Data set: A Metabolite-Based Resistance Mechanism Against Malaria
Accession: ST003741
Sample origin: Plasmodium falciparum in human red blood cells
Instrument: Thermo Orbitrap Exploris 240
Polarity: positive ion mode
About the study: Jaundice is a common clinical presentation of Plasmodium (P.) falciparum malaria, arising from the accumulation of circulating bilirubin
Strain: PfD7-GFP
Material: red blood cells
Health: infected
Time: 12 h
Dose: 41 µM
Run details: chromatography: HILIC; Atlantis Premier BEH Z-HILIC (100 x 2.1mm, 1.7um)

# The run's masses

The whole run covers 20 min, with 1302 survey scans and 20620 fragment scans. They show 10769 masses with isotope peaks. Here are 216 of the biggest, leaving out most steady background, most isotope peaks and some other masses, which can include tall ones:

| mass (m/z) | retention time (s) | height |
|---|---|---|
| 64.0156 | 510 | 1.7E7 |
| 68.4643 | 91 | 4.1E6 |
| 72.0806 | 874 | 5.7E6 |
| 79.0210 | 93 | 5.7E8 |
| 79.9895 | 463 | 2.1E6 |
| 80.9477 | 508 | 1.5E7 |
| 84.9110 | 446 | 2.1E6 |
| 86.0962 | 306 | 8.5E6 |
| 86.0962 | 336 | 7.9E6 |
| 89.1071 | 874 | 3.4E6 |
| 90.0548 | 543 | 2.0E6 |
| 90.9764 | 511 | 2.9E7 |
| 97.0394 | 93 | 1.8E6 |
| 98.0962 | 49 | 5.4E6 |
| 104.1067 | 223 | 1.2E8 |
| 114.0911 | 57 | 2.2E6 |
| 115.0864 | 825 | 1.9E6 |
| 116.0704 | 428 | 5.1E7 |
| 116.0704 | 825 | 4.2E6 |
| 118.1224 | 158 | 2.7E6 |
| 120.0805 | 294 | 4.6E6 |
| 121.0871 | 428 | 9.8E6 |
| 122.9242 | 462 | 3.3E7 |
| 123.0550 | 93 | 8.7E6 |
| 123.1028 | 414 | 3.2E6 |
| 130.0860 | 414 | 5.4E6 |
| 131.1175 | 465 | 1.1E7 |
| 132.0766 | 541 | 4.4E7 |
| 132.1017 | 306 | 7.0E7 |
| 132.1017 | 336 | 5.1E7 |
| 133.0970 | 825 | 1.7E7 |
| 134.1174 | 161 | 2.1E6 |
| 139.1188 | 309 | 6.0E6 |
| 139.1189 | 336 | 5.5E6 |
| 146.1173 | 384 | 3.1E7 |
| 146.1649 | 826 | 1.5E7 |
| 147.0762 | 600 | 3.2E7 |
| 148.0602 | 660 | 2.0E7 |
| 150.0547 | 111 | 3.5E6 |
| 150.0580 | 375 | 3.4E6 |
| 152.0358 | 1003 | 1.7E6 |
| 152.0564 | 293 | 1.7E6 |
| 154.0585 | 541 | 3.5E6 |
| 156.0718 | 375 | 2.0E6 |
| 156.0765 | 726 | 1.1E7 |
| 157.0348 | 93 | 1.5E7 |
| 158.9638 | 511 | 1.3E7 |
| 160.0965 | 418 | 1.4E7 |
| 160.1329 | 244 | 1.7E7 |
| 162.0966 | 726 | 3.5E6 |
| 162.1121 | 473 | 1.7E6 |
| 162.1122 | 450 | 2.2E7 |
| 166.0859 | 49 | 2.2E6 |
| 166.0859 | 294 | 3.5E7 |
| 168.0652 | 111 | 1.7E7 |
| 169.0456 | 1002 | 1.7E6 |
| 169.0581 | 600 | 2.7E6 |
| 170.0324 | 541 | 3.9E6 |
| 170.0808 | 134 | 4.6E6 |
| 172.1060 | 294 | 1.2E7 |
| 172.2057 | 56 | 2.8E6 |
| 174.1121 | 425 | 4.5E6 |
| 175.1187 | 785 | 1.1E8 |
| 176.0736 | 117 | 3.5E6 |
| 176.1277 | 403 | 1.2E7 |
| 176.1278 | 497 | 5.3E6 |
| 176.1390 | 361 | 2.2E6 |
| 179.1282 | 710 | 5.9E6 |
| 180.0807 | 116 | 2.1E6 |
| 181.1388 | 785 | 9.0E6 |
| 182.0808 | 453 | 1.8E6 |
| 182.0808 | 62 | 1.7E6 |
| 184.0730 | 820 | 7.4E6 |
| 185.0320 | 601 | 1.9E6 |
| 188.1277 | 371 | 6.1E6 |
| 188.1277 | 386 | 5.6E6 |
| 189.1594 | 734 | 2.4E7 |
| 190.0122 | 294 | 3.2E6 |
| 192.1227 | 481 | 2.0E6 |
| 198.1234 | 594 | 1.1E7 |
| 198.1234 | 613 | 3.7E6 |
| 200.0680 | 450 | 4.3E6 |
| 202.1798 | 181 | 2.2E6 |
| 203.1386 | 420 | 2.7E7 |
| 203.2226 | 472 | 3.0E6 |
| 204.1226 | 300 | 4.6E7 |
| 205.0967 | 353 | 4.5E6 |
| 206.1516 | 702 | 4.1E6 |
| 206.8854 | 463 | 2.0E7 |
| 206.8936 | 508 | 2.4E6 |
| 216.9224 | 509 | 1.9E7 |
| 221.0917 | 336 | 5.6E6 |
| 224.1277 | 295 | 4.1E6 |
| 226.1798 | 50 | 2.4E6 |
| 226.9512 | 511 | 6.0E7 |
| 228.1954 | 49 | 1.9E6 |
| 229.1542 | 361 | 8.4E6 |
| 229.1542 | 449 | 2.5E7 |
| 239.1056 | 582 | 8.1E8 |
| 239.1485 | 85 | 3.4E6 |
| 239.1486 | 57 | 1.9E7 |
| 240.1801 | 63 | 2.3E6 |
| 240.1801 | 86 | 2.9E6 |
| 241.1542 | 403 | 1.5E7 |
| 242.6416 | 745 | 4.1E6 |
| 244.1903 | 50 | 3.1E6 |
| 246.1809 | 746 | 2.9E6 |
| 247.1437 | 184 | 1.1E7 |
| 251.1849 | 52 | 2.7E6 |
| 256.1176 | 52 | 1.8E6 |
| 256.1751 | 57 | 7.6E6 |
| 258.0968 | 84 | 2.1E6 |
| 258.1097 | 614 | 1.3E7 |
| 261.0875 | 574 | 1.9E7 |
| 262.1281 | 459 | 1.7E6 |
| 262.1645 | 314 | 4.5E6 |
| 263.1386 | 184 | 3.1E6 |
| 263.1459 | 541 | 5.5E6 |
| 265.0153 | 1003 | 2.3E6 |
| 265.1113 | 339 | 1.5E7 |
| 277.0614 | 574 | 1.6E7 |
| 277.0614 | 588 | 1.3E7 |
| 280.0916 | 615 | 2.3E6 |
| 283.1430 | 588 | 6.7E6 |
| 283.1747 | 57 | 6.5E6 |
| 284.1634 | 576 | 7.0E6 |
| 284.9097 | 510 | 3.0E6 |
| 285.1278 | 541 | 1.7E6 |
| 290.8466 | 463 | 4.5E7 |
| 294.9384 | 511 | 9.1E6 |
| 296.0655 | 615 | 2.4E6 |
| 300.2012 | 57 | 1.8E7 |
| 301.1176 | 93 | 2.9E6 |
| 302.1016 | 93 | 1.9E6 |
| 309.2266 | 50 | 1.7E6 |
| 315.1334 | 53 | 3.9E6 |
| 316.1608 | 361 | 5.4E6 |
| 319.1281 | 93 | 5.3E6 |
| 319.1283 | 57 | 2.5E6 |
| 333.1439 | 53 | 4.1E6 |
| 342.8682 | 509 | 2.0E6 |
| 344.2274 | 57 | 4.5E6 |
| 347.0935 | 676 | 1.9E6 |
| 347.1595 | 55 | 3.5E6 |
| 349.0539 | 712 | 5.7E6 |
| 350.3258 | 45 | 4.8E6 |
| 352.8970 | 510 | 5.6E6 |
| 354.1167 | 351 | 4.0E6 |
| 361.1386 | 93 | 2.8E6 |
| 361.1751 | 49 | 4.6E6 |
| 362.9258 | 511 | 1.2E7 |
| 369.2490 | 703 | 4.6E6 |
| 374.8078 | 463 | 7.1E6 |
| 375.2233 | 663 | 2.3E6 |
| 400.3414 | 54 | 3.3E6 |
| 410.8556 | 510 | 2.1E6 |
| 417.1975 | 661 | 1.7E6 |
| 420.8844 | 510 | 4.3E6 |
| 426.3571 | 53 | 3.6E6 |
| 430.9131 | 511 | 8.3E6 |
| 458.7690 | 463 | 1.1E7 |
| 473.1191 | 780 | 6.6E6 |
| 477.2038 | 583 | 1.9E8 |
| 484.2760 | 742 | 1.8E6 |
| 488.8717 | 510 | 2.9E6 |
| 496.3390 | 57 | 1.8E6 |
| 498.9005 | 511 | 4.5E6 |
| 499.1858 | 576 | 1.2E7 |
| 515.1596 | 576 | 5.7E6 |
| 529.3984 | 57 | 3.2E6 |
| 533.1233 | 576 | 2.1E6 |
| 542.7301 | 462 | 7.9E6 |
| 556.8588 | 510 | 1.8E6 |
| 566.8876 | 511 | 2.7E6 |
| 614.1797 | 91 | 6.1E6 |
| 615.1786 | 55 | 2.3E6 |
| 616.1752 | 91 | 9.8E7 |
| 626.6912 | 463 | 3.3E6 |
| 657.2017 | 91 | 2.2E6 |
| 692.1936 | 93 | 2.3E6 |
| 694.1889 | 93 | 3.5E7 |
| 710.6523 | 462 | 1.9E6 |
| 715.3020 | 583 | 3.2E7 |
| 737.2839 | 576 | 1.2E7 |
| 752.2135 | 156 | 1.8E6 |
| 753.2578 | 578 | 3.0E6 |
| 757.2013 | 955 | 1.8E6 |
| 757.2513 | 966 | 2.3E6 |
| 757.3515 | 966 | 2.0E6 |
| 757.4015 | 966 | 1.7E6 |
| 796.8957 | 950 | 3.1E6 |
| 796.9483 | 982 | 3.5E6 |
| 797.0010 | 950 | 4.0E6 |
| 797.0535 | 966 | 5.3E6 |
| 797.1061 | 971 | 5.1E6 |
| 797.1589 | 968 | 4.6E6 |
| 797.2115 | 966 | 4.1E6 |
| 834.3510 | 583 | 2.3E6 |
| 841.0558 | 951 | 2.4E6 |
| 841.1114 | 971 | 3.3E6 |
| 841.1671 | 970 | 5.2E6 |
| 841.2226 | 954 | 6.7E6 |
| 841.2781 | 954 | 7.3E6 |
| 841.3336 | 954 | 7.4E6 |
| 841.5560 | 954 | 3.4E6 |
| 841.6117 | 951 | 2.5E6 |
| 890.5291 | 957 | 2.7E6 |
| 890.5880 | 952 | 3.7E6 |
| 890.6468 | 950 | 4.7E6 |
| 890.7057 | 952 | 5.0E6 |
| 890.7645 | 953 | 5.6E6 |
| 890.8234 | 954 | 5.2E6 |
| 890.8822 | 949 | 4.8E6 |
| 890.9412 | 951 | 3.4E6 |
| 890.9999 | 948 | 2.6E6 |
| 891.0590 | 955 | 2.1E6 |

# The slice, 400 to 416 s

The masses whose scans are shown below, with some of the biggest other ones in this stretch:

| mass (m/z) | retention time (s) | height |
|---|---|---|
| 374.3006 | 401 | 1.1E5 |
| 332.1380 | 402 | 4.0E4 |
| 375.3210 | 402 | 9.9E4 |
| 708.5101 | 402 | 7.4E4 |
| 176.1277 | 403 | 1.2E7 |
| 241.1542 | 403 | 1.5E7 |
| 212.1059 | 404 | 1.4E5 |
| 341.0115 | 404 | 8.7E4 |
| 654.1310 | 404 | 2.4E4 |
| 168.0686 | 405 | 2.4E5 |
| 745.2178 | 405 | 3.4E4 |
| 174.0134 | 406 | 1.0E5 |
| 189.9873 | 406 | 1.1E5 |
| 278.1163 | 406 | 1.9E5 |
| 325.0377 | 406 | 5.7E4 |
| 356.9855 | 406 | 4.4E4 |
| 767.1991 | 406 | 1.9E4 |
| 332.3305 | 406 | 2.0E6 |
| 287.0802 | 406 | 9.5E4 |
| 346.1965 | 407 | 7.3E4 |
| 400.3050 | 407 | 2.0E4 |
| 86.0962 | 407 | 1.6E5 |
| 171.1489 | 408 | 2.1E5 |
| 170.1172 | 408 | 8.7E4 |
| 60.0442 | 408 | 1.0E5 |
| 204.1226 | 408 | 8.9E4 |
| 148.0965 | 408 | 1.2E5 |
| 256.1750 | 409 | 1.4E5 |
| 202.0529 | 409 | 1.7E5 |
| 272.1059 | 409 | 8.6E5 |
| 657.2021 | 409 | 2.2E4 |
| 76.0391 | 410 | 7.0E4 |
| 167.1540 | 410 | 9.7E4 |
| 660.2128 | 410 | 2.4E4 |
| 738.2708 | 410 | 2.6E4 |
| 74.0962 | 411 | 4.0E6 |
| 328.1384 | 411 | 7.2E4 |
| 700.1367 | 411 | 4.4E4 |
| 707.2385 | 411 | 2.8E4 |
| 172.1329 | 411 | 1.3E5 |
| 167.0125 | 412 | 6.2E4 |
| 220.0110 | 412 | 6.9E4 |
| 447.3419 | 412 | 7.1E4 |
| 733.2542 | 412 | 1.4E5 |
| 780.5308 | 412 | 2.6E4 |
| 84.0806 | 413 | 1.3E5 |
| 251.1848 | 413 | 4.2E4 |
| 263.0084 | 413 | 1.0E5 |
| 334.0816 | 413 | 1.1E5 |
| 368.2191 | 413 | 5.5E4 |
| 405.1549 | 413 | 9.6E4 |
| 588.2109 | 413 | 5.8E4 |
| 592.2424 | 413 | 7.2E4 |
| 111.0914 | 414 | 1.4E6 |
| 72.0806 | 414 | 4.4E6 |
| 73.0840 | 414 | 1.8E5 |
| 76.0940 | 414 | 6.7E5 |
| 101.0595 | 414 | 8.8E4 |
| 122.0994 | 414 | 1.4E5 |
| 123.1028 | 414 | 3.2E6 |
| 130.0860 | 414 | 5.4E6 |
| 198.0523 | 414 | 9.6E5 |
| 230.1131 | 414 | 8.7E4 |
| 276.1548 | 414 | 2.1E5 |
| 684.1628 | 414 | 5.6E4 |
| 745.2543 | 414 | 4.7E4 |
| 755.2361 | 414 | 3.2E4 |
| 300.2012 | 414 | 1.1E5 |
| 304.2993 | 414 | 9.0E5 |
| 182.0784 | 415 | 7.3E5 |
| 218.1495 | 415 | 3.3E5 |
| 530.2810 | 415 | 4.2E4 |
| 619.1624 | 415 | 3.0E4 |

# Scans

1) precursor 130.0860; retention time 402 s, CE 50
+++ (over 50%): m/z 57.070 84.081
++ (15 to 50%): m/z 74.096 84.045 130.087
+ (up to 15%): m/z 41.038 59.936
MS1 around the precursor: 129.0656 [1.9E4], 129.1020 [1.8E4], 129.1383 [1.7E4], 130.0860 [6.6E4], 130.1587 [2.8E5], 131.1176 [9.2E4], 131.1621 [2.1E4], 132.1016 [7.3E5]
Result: Likely formula C6H11NO2 ([M+H]+, ion C6H12NO2+).
Peak formulas, by exact mass: 41.038 = C3H5+; 57.070 = C4H9+; 74.096 = C4H12N+; 84.045 = C4H6NO+; 84.081 = C5H10N+; 130.087 = C6H12NO2+ precursor
Chance of each structure for C6H11NO2 [M+H]+: Pipecolic acid, O=C(O)C1CCCCN1, p=0.20; cycloleucine, NC1(C(=O)O)CCCC1, p=0.04; 2-imino-3-methylpentanoic acid, CCC(C)C(=N)C(=O)O, p=0.04; N-(2-methylpropyl)-2-oxoacetamide, CC(C)CNC(=O)C=O, p=0.03; none of these, p=0.69

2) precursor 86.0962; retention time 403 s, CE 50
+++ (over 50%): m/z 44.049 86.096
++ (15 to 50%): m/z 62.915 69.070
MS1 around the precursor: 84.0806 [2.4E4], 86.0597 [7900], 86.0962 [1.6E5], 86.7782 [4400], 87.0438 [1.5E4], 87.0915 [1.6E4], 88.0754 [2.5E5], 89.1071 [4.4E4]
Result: Composition C5H12N+; not identified further. May be an in-source fragment.
Peak formulas, by exact mass: 44.049 = C2H6N+; 69.070 = C5H9+; 86.096 = C5H12N+ precursor

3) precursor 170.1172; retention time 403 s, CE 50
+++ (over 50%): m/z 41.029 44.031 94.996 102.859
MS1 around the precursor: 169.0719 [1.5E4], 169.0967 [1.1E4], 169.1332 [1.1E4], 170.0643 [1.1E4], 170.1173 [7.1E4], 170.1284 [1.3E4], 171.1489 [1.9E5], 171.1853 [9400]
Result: Best ion formula, uncertain: C9H16NO2+. Some main peaks are unassigned, so the spectrum may be mixed.

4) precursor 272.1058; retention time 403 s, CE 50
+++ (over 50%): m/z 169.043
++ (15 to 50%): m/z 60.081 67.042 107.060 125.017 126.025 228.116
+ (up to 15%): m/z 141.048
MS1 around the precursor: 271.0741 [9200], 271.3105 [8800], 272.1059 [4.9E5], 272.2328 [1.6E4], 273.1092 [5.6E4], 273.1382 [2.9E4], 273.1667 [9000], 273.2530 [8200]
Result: Composition C11H18N3O3S+; not identified further.
Peak formulas, by exact mass: 60.081 = C3H10N+; 107.060 = C6H7N2+; 125.017 = C5H5N2S+; 126.025 = C5H6N2S+•; 141.048 = C6H9N2S+; 169.043 = C7H9N2OS+; 228.116 = C10H18N3OS+

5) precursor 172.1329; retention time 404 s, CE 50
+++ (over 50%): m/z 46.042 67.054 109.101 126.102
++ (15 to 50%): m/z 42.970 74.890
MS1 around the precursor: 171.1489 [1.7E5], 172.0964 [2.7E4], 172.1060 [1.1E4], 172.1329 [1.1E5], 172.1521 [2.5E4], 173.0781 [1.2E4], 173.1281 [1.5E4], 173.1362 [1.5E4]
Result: Composition C9H18NO2+; not identified further. Likely class: Carboxylic acids and derivatives.
Peak formulas, by exact mass: 67.054 = C5H7+; 109.101 = C8H13+

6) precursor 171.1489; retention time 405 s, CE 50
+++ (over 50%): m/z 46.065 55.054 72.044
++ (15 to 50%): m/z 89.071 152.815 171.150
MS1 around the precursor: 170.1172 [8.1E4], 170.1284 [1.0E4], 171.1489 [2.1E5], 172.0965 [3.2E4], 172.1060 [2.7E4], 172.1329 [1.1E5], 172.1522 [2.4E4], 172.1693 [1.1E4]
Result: Likely formula C9H18N2O ([M+H]+, ion C9H19N2O+). Likely class: Organic carbonic acids and derivatives.
Peak formulas, by exact mass: 46.065 = C2H8N+; 55.054 = C4H7+; 72.044 = C3H6NO+; 89.071 = C3H9N2O+; 171.150 = C9H19N2O+ precursor
Chance of each structure for C9H18N2O [M+H]+: 3-Cyclohexyl-1,1-dimethylurea, CN(C)C(=O)NC1CCCCC1, p=0.31; none of these, p=0.69

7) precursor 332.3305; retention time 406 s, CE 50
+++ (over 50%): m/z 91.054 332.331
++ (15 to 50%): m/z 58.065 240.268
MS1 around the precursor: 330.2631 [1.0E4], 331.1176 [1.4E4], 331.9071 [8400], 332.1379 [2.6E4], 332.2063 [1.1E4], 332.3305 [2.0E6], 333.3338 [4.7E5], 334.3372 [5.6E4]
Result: Benzyl-dimethyl-tetradecylammonium, CCCCCCCCCCCCCC[N+](C)(C)Cc1ccccc1 or a close isomer (C23H42N, [M]+). Likely class: Benzene and substituted derivatives.
Peak formulas, by exact mass: 58.065 = C3H8N+; 91.054 = C7H7+; 240.268 = C16H34N+; 332.331 = C23H42N+ precursor

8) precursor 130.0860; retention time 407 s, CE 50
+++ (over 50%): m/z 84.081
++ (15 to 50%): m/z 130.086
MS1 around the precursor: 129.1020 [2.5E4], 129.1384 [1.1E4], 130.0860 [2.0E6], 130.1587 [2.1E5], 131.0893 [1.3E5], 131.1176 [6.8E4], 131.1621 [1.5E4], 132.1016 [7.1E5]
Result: Likely formula C6H11NO2 ([M+H]+, ion C6H12NO2+). Likely class: Carboxylic acids and derivatives.
Peak formulas, by exact mass: 84.081 = C5H10N+; 130.086 = C6H12NO2+ precursor
Chance of each structure for C6H11NO2 [M+H]+: Pipecolic acid, O=C(O)C1CCCCN1, p=0.39; none of these, p=0.61

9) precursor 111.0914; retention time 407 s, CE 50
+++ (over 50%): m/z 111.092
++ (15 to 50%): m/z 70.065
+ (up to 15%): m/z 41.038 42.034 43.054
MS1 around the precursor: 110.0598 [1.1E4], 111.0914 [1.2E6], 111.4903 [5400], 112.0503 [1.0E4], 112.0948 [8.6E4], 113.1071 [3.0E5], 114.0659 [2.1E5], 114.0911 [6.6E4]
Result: Composition C6H11N2+; not identified further.
Peak formulas, by exact mass: 43.054 = C3H7+; 70.065 = C4H8N+; 111.092 = C6H11N2+ precursor

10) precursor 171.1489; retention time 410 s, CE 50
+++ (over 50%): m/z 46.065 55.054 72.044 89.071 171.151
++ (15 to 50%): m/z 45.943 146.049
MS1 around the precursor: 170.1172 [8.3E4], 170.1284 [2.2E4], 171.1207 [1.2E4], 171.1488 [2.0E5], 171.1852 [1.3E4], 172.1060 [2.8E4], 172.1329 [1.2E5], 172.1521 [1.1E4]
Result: Likely formula C9H18N2O ([M+H]+, ion C9H19N2O+). Likely class: Organic carbonic acids and derivatives.
Peak formulas, by exact mass: 46.065 = C2H8N+; 55.054 = C4H7+; 72.044 = C3H6NO+; 89.071 = C3H9N2O+; 171.151 = C9H19N2O+ precursor
Chance of each structure for C9H18N2O [M+H]+: 3-Cyclohexyl-1,1-dimethylurea, CN(C)C(=O)NC1CCCCC1, p=0.31; none of these, p=0.69

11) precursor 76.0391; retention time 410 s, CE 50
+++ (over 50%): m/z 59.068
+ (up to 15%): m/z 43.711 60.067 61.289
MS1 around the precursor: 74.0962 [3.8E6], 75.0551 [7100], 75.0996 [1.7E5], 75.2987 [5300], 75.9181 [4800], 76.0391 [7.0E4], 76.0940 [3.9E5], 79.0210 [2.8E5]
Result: Best ion formula, uncertain: C2H6NO2+. A better scan would help confirm this. The spectrum may be mixed.

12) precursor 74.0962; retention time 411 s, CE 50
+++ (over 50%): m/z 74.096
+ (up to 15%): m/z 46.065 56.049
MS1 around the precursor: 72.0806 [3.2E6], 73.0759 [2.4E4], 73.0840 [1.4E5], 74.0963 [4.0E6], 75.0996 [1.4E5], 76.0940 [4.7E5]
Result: Composition C4H12N+; not identified further. Likely class: Organonitrogen compounds.
Peak formulas, by exact mass: 46.065 = C2H8N+; 74.096 = C4H12N+ precursor

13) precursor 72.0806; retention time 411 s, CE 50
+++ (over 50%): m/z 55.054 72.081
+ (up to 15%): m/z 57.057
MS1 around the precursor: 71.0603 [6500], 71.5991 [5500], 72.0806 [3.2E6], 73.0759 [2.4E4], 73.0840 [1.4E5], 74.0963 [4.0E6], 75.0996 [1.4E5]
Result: Composition C4H10N+; not identified further.
Peak formulas, by exact mass: 55.054 = C4H7+; 72.081 = C4H10N+ precursor

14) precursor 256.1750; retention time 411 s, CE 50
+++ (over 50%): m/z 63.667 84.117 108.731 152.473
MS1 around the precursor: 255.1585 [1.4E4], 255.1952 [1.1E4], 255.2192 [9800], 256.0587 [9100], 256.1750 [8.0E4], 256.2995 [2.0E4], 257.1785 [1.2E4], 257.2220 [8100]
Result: Best ion formula, uncertain: C10H26NO6+. This ion alone may not settle the call. Some main peaks are unassigned, so the spectrum may be mixed.

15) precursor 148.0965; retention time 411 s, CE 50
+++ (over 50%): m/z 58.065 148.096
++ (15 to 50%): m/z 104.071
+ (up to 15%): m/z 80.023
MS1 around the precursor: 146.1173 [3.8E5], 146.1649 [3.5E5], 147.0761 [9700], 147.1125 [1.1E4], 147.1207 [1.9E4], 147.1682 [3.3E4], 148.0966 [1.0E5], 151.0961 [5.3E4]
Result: Composition C6H14NO3+; not identified further.
Peak formulas, by exact mass: 58.065 = C3H8N+; 104.071 = C4H10NO2+; 148.096 = C6H14NO3+ precursor

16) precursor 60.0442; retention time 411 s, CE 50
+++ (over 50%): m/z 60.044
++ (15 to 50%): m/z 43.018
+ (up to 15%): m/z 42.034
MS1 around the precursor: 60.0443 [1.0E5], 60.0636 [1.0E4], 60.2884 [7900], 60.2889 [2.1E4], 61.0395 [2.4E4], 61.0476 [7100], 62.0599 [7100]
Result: Composition C2H6NO+; not identified further.
Peak formulas, by exact mass: 42.034 = C2H4N+; 43.018 = C2H3O+; 60.044 = C2H6NO+ precursor

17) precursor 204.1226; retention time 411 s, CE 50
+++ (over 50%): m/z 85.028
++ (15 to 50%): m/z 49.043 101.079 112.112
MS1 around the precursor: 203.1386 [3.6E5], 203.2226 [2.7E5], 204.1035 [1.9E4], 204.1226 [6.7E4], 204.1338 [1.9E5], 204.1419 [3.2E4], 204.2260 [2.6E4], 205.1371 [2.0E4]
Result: Composition C9H18NO4+; not identified further.
Peak formulas, by exact mass: 85.028 = C4H5O2+; 112.112 = C7H14N+

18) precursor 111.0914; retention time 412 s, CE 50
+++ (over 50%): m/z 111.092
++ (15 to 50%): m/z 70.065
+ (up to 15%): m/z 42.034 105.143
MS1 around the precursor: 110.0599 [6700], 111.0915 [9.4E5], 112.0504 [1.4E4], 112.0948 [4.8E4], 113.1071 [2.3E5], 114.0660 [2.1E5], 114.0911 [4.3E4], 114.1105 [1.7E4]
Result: Composition C6H11N2+; not identified further.
Peak formulas, by exact mass: 42.034 = C2H4N+; 70.065 = C4H8N+; 111.092 = C6H11N2+ precursor

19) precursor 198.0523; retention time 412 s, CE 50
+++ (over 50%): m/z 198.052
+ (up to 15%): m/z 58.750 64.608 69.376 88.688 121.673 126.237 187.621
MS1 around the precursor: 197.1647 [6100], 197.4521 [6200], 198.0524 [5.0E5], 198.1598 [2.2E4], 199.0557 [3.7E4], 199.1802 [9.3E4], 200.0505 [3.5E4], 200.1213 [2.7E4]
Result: Composition C7H13KNO3+; not identified further. This ion alone may not settle the call.

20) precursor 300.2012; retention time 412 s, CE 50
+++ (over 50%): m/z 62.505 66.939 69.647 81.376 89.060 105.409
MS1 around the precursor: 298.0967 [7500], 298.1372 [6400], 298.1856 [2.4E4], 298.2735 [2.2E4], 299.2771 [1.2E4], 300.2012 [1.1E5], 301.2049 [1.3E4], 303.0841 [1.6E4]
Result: Best ion formula, uncertain: C12H30NO7+. This ion alone may not settle the call. Some main peaks are unassigned, so the spectrum may be mixed.

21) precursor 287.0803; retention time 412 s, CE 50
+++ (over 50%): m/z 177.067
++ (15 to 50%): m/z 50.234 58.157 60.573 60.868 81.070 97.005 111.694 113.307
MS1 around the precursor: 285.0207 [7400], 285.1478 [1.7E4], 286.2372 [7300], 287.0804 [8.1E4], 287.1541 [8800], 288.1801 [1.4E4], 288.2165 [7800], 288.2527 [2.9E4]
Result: [M+H]+ of C9H20O6P2; a weak lead is CCC1(COP(C)(=O)OC)COP(C)(=O)OC1 or something close to it. Likely class: Organooxygen compounds.
Peak formulas, by exact mass: 81.070 = C6H9+; 97.005 = CH6O3P+; 177.067 = C7H14O3P+
Chance of each structure for C9H20O6P2 [M+H]+: CCC1(COP(C)(=O)OC)COP(C)(=O)OC1, p=0.45; none of these, p=0.55

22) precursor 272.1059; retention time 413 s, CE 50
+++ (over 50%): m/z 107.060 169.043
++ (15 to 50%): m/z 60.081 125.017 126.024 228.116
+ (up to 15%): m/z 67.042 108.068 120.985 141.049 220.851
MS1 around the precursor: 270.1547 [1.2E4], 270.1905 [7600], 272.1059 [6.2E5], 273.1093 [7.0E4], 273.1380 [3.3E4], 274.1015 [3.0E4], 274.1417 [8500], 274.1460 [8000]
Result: Composition C11H18N3O3S+; not identified further. Likely class: Carboxylic acids and derivatives.
Peak formulas, by exact mass: 60.081 = C3H10N+; 107.060 = C6H7N2+; 125.017 = C5H5N2S+; 126.024 = C5H6N2S+•; 141.049 = C6H9N2S+; 169.043 = C7H9N2OS+; 228.116 = C10H18N3OS+

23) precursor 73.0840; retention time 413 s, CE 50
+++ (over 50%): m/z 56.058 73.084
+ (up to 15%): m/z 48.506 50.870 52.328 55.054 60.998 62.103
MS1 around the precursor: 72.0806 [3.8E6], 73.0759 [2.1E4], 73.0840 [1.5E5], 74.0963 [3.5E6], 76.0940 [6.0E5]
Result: Composition C4H10N+; not identified further. What was isolated is the M+1 isotope of that ion.

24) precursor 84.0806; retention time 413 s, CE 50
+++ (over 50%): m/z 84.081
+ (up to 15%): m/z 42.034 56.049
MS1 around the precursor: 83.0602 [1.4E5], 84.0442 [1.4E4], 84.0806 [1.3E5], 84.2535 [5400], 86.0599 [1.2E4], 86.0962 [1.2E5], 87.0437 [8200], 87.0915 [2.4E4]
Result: Composition C5H10N+; not identified further.
Peak formulas, by exact mass: 42.034 = C2H4N+; 56.049 = C3H6N+; 84.081 = C5H10N+ precursor

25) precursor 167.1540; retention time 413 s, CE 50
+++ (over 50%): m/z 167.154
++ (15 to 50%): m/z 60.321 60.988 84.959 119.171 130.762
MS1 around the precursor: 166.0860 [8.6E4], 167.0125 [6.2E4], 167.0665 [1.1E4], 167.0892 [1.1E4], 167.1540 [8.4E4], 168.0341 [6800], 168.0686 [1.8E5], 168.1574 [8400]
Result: Best ion formula, uncertain: C10H19N2+. This ion alone may not settle the call. Some main peaks are unassigned, so the spectrum may be mixed. The spectrum may be mixed.

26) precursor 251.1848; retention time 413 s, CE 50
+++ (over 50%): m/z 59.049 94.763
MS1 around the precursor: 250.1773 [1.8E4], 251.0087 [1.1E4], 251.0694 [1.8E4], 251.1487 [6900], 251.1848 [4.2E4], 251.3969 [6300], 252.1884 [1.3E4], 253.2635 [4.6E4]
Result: Best ion formula, uncertain: C12H27O5+. A better scan would help confirm this. The spectrum may be mixed.
Peak formulas, by exact mass: 59.049 = C3H7O+
Chance of each structure for C12H26O5 [M+H]+: Tetrapropylene glycol, CC(O)COC(C)COC(C)COC(C)CO, p=0.22; CC(O)COC(C)COCC(C)OCC(C)O, p=0.03; none of these, p=0.75

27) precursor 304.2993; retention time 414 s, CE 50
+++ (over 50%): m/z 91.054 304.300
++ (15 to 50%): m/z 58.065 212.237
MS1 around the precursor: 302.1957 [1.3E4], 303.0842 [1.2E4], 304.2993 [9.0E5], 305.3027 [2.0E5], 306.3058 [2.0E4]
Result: Composition C21H38N+; not identified further. Likely class: Benzene and substituted derivatives.
Peak formulas, by exact mass: 58.065 = C3H8N+; 91.054 = C7H7+; 212.237 = C14H30N+; 304.300 = C21H38N+ precursor

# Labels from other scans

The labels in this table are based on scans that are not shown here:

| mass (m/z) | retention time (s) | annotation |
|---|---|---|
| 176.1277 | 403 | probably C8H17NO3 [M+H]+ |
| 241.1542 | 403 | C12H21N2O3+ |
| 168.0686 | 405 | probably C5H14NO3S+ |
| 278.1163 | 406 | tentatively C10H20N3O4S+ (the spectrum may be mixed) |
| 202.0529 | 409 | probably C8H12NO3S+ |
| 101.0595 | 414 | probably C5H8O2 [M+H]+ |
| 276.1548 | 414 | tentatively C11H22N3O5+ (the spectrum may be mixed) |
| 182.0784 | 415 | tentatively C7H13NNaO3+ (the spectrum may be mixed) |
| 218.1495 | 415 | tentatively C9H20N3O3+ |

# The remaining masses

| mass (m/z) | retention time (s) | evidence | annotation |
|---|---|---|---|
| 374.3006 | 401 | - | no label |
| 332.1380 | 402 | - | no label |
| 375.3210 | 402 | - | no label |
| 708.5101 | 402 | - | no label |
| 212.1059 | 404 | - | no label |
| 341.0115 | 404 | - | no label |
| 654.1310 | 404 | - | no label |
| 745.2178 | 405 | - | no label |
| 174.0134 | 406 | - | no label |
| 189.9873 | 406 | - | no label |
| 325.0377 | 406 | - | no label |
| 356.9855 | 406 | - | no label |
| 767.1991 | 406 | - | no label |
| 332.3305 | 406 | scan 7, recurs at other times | Benzyl-dimethyl-tetradecylammonium or an isomer, C23H42N [M]+, usually a lab contaminant (perhaps background, or a peak's tail) |
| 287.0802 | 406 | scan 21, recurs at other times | tentatively CCC1(COP(C)(=O)OC)COP(C)(=O)OC1 or an isomer, C9H20O6P2 [M+H]+, usually a lab contaminant (perhaps background, or a peak's tail) |
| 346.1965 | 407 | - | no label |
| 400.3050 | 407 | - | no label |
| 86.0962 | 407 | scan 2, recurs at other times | C5H12N+ (perhaps background, or a peak's tail) |
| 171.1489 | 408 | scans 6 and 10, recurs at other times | probably C9H18N2O [M+H]+ (perhaps background, or a peak's tail) |
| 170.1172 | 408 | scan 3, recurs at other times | tentatively C9H16NO2+ (the spectrum may be mixed) (perhaps background, or a peak's tail) |
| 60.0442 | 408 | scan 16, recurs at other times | C2H6NO+ (perhaps background, or a peak's tail) |
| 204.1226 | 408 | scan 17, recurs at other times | C9H18NO4+ (perhaps background, or a peak's tail) |
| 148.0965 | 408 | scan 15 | C6H14NO3+ |
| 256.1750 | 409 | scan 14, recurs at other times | tentatively C10H26NO6+ (the spectrum may be mixed) (perhaps background, or a peak's tail) |
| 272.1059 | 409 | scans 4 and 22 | C11H18N3O3S+ |
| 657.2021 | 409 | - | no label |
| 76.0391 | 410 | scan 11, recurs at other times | tentatively C2H6NO2+ (the spectrum may be mixed) (perhaps background, or a peak's tail) |
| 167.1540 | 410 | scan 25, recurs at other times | tentatively C10H19N2+ (the spectrum may be mixed) (perhaps background, or a peak's tail) |
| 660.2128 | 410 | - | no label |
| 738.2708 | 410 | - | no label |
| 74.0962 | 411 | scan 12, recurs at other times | C4H12N+ (perhaps background, or a peak's tail) |
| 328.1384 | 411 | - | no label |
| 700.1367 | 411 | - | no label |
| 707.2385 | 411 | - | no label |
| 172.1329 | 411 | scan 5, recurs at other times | C9H18NO2+ (perhaps background, or a peak's tail) |
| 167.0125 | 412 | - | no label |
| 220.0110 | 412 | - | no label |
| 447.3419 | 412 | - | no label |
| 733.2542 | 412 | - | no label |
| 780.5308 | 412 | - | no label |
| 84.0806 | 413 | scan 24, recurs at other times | C5H10N+ (perhaps background, or a peak's tail) |
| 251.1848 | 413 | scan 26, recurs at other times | tentatively C12H27O5+ (the spectrum may be mixed) (perhaps background, or a peak's tail) |
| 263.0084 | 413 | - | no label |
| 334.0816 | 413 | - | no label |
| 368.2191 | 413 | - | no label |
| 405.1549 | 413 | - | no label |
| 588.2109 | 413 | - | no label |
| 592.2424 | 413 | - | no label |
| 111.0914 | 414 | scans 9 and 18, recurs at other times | C6H11N2+ (perhaps background, or a peak's tail) |
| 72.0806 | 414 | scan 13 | C4H10N+ |
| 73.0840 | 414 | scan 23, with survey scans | probably an isotope peak of 72.0806 |
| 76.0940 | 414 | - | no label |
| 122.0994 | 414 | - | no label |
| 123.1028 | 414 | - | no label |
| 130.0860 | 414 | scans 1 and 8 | probably C6H11NO2 [M+H]+ |
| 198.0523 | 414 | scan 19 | probably C7H13KNO3+ |
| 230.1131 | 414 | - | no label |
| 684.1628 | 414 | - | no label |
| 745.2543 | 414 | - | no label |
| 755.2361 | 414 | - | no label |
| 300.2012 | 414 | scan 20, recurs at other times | tentatively C12H30NO7+ (the spectrum may be mixed) (perhaps background, or a peak's tail) |
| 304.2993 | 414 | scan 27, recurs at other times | C21H38N+ (perhaps background, or a peak's tail) |
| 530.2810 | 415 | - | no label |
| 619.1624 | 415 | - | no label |